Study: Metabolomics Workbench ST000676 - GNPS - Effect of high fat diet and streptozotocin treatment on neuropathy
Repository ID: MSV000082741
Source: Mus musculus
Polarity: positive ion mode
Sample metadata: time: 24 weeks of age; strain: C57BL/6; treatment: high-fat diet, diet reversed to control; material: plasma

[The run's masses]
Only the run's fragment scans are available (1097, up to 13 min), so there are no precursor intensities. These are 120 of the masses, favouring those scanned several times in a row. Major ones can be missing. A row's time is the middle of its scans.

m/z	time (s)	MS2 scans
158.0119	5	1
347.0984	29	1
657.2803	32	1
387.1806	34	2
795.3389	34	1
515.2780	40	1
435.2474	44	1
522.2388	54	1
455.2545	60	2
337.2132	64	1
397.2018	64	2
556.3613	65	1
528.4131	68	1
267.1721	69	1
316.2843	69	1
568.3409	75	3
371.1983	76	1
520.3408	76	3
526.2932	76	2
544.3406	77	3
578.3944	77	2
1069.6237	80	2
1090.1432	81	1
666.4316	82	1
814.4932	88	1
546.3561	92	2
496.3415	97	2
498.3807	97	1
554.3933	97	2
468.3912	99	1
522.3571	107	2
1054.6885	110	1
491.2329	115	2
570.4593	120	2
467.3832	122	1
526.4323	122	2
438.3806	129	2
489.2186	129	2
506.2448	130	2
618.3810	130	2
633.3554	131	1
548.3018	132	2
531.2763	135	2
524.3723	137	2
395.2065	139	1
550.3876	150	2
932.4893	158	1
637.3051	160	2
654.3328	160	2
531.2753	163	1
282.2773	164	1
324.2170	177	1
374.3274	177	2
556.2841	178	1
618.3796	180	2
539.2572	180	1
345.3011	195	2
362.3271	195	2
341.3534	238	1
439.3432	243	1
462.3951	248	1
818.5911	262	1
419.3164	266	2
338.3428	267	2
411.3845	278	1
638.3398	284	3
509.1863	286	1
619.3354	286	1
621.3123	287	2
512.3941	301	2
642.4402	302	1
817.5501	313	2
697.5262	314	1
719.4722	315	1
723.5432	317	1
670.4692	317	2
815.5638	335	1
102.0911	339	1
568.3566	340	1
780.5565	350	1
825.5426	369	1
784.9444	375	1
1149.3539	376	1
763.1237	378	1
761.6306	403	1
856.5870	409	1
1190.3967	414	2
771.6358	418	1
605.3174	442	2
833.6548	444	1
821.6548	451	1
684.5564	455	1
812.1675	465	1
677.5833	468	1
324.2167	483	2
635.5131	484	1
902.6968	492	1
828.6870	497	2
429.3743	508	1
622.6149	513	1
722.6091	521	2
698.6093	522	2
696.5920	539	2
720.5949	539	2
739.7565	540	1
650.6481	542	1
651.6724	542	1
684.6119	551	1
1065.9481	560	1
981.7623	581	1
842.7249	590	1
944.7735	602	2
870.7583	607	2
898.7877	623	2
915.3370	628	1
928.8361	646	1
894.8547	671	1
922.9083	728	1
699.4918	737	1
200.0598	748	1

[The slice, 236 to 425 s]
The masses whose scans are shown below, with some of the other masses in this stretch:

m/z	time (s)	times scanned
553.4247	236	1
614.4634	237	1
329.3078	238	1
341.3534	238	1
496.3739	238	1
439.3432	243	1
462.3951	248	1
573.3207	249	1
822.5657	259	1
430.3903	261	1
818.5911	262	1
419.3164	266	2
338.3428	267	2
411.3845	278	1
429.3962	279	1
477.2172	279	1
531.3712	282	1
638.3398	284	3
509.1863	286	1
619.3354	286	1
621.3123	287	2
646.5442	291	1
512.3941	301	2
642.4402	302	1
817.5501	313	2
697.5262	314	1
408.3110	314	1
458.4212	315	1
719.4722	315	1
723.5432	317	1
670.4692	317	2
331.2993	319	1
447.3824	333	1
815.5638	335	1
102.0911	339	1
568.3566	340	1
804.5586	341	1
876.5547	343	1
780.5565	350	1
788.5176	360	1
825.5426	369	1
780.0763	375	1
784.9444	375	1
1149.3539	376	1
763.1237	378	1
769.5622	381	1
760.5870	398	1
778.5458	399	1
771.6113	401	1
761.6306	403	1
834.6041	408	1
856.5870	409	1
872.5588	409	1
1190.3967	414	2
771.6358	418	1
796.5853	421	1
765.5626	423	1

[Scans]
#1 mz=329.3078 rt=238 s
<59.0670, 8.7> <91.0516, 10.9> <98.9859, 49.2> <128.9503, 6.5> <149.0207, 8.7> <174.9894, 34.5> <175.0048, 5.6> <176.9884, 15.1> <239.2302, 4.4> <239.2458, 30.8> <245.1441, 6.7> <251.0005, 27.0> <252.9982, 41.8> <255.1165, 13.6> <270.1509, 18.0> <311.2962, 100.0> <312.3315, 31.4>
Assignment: Likely formula C20H40O3 ([M+H]+, ion C20H41O3+).

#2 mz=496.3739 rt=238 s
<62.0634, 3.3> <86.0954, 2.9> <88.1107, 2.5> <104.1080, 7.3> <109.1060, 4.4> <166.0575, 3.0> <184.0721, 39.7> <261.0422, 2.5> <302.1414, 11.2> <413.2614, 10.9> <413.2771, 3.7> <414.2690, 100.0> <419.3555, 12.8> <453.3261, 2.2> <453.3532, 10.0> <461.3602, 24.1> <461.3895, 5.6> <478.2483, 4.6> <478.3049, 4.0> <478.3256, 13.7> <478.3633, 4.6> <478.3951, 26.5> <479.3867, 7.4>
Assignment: Peaks explained: 478.3633 C25H53NO5P+, 184.0721 C5H15NO4P+, 104.1080 C5H14NO+. Tentative composition C25H55NO6P+.

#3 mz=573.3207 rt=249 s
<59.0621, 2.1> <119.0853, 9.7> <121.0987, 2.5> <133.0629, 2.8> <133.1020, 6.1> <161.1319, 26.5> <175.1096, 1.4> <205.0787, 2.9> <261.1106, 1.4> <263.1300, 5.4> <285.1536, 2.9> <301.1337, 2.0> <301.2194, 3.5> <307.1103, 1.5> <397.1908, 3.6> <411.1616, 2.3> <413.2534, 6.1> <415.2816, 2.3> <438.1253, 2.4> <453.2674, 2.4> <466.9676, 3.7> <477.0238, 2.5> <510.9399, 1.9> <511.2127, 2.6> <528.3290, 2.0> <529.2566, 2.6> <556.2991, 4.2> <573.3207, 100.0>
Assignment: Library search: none. No formula scored well. Fragments with one fitting formula: 161.1319 C12H17+, 133.1020 C10H13+, 119.0853 C9H11+.

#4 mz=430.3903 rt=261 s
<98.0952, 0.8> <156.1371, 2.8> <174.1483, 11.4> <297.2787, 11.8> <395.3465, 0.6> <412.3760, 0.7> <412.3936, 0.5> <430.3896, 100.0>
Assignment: Fragment formulas: 297.2787 C19H37O2+, 174.1483 C9H20NO2+, 156.1371 C9H18NO+. Likely formula C25H51NO4 ([M+H]+, ion C25H52NO4+).
Chance of each structure for C25H51NO4 [M+H]+: CCCCCCCCCCCCCCCC(=O)OC(C)CN(CC(C)O)CC(C)O (in silico), p=17% | not listed, p=83%

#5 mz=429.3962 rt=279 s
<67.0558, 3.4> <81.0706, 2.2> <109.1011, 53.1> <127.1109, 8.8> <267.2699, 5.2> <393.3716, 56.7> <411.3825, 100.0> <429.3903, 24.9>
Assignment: Assigned product ions: 411.3825 C26H51O3+, 393.3716 C26H49O2+, 109.1011 C8H13+. Likely formula C26H52O4 ([M+H]+, ion C26H53O4+).

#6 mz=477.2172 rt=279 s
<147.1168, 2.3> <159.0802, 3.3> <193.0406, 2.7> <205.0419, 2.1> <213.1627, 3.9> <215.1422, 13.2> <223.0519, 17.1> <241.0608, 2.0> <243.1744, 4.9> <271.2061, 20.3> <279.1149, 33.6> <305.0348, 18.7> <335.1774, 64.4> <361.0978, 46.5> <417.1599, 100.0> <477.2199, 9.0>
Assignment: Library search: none. Formula candidates: C29H34O4P+, score 0.66. Top candidate: [M+H]+ of C29H33O4P. Under C29H34O4P+: fragment formulas: 417.1599 C26H26O3P+, 361.0978 C22H18O3P+, 305.0348 C18H10O3P+, 271.2061 C19H27O+, 223.0519 C11H12O3P+, 215.1422 C15H19O+.

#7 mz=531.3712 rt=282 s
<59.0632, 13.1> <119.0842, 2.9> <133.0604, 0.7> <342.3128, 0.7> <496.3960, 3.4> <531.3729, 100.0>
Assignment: Tentative composition C31H52N2O3P+. Another ion of the same compound would help confirm this.

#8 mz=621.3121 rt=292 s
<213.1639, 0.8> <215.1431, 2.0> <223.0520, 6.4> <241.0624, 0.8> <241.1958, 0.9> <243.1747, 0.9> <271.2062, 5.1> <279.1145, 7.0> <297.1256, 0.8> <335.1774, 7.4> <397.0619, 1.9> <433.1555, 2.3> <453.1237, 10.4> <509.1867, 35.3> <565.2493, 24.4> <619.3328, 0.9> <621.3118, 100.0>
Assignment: Likely formula C33H50O7P2 ([M+H]+, ion C33H51O7P2+). Class: Benzene and substituted derivatives.

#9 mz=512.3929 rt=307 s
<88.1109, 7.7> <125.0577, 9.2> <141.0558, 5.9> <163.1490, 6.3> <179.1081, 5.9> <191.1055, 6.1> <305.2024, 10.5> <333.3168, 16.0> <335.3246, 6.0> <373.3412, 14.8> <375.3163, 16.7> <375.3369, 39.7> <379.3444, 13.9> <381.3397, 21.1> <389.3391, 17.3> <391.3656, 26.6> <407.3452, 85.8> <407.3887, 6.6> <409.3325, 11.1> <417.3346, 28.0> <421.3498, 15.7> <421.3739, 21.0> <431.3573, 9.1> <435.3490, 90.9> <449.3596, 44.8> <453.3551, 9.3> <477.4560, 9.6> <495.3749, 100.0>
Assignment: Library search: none. No formula scored well. Fragments with one fitting formula: 163.1490 C12H19+, 88.1109 C5H14N+.

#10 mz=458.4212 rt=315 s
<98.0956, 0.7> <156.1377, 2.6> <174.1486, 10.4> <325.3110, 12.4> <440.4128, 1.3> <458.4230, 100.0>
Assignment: Peaks explained: 325.3110 C21H41O2+, 174.1486 C9H20NO2+, 156.1377 C9H18NO+, 98.0956 C6H12N+. Likely formula C27H55NO4 ([M+H]+, ion C27H56NO4+).
Chance of each structure for C27H55NO4 [M+H]+: CCCCCCCCCCCCCCCCCC(=O)OC(C)CN(CC(C)O)CC(C)O (in silico), p=10% | not listed, p=90%

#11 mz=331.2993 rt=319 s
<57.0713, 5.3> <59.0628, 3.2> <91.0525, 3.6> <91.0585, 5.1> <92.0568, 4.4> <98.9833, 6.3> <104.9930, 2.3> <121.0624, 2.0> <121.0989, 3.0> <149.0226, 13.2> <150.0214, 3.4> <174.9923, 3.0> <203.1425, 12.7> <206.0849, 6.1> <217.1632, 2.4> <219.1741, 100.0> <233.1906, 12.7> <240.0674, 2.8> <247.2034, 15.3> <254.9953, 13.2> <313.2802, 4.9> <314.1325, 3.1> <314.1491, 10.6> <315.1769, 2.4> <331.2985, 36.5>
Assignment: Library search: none. Formula candidates: C23H39O+, score 0.11.

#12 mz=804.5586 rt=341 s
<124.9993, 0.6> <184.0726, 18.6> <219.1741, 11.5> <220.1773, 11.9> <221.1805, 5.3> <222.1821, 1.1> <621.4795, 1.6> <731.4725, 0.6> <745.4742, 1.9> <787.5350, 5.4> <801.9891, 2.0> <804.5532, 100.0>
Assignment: Likely the lipid PC 38:7 (C46H78NO8P, [M+H]+). Another ion of the same compound would help confirm this.

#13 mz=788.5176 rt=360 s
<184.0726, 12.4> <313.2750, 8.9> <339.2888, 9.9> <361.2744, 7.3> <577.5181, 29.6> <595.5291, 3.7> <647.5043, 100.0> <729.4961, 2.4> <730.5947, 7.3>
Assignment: Tentative composition C45H75NO8P+.

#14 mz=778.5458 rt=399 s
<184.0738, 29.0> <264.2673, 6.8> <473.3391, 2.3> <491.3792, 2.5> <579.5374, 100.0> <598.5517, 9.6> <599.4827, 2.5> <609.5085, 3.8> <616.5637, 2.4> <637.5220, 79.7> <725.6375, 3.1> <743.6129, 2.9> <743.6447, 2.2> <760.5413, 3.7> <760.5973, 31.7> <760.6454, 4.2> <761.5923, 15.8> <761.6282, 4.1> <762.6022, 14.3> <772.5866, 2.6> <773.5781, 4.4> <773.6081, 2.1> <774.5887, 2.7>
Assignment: Tentative composition C44H77NO8P+. A better scan would help confirm this.

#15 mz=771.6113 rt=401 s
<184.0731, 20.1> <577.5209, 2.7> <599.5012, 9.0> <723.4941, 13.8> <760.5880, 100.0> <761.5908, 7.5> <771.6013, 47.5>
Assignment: Tentative composition C46H84NaO7+. Another ion of the same compound would help confirm this. Much of the strong signal is not assigned to this ion.

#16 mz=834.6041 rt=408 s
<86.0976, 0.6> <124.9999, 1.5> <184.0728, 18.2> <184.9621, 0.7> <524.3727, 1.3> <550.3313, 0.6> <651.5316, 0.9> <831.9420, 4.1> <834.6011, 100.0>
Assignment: Peaks explained: 184.0728 C5H15NO4P+, 124.9999 C2H6O4P+. Fragments are those of a phosphatidylcholine. Mass fits PC 40:6, C48H84NO8P, as [M+H]+.

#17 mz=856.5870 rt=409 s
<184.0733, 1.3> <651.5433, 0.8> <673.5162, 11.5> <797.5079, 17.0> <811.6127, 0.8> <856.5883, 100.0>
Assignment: Elutes with scan 16, and the two masses fit one molecule, C48H84NO8P, as [M+H]+ there and [M+Na]+ here. That would make the ion C48H84NNaO8P+.

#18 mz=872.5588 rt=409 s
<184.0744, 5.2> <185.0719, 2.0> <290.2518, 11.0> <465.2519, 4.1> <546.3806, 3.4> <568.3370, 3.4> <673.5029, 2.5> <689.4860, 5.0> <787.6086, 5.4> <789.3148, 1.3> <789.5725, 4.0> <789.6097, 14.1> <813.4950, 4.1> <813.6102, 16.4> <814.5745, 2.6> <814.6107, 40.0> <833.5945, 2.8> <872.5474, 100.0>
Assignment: Appears at about the same time as scan 16, and together they fit one molecule, C48H84NO8P, as [M+H]+ there and [M+K]+ here. So this ion is probably C48H84KNO8P+.

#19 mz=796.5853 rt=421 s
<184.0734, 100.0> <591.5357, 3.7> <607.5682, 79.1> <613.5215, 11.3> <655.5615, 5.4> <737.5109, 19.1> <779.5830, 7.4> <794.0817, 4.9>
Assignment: Assigned product ions: 737.5109 C42H74O8P+, 184.0734 C5H15NO4P+. Tentative composition C45H83NO8P+.

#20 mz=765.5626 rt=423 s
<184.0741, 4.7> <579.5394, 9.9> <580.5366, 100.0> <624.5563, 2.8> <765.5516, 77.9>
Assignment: Tentative composition C44H79NO7P+. The selected precursor is its M+1 isotope peak.

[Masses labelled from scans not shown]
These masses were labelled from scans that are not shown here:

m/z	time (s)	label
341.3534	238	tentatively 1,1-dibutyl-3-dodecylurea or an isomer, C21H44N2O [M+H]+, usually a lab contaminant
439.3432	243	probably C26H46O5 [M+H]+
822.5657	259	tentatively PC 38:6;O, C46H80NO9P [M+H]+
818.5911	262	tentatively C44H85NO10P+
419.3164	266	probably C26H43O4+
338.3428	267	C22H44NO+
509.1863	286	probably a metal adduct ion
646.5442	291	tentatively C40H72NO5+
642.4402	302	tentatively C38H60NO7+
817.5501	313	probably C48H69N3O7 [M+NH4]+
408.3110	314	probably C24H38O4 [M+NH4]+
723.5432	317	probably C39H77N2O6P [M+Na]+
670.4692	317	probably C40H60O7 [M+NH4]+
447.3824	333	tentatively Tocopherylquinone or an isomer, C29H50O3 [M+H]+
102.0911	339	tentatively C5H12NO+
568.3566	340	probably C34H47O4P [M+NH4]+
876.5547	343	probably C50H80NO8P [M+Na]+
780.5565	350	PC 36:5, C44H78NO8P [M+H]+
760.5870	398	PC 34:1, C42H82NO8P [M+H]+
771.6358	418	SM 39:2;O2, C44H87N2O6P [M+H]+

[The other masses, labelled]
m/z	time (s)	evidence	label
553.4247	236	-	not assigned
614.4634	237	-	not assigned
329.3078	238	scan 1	probably C20H40O3 [M+H]+
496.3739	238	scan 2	tentatively C25H55NO6P+
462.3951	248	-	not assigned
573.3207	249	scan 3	not assigned
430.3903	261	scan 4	probably C25H51NO4 [M+H]+
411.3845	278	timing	probably [M+H-H2O]+ of the molecule that gives 429.3962 (C26H52O4)
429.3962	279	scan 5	probably C26H52O4 [M+H]+
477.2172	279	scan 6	not assigned
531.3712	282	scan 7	tentatively C31H52N2O3P+
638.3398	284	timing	probably [M+NH4]+ of the molecule that gives 621.3123 (C33H50O7P2)
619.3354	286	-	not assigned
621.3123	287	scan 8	probably C33H50O7P2 [M+H]+
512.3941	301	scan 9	not assigned
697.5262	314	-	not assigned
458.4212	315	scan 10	probably C27H55NO4 [M+H]+
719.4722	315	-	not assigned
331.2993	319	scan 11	not assigned
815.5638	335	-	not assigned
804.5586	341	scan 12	likely PC 38:7, C46H78NO8P [M+H]+
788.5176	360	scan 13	tentatively C45H75NO8P+
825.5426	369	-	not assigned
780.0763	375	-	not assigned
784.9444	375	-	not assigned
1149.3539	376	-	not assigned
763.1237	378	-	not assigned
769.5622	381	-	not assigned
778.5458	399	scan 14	tentatively C44H77NO8P+
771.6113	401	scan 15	tentatively C46H84NaO7+ (the spectrum may be mixed)
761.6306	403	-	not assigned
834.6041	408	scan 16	PC 40:6, C48H84NO8P [M+H]+
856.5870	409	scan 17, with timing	probably [M+Na]+ of the molecule that gives 834.6041 (PC 40:6)
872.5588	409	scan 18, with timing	probably [M+K]+ of the molecule that gives 834.6041 (PC 40:6)
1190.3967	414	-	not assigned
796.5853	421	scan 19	tentatively C45H83NO8P+
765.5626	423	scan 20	perhaps an isotope peak of C44H79NO7P+

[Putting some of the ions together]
- At 279 s, 2 masses probably come from one molecule, C26H52O4: 429.3962 [M+H]+ and 411.3845 [M+H-H2O]+.
- At 287 s, 2 masses probably come from one molecule, C33H50O7P2: 621.3123 [M+H]+ and 638.3398 [M+NH4]+.
- At 408 s, 3 masses probably come from one molecule, PC 40:6 (C48H84NO8P): 834.6041 [M+H]+, 856.5870 [M+Na]+ and 872.5588 [M+K]+.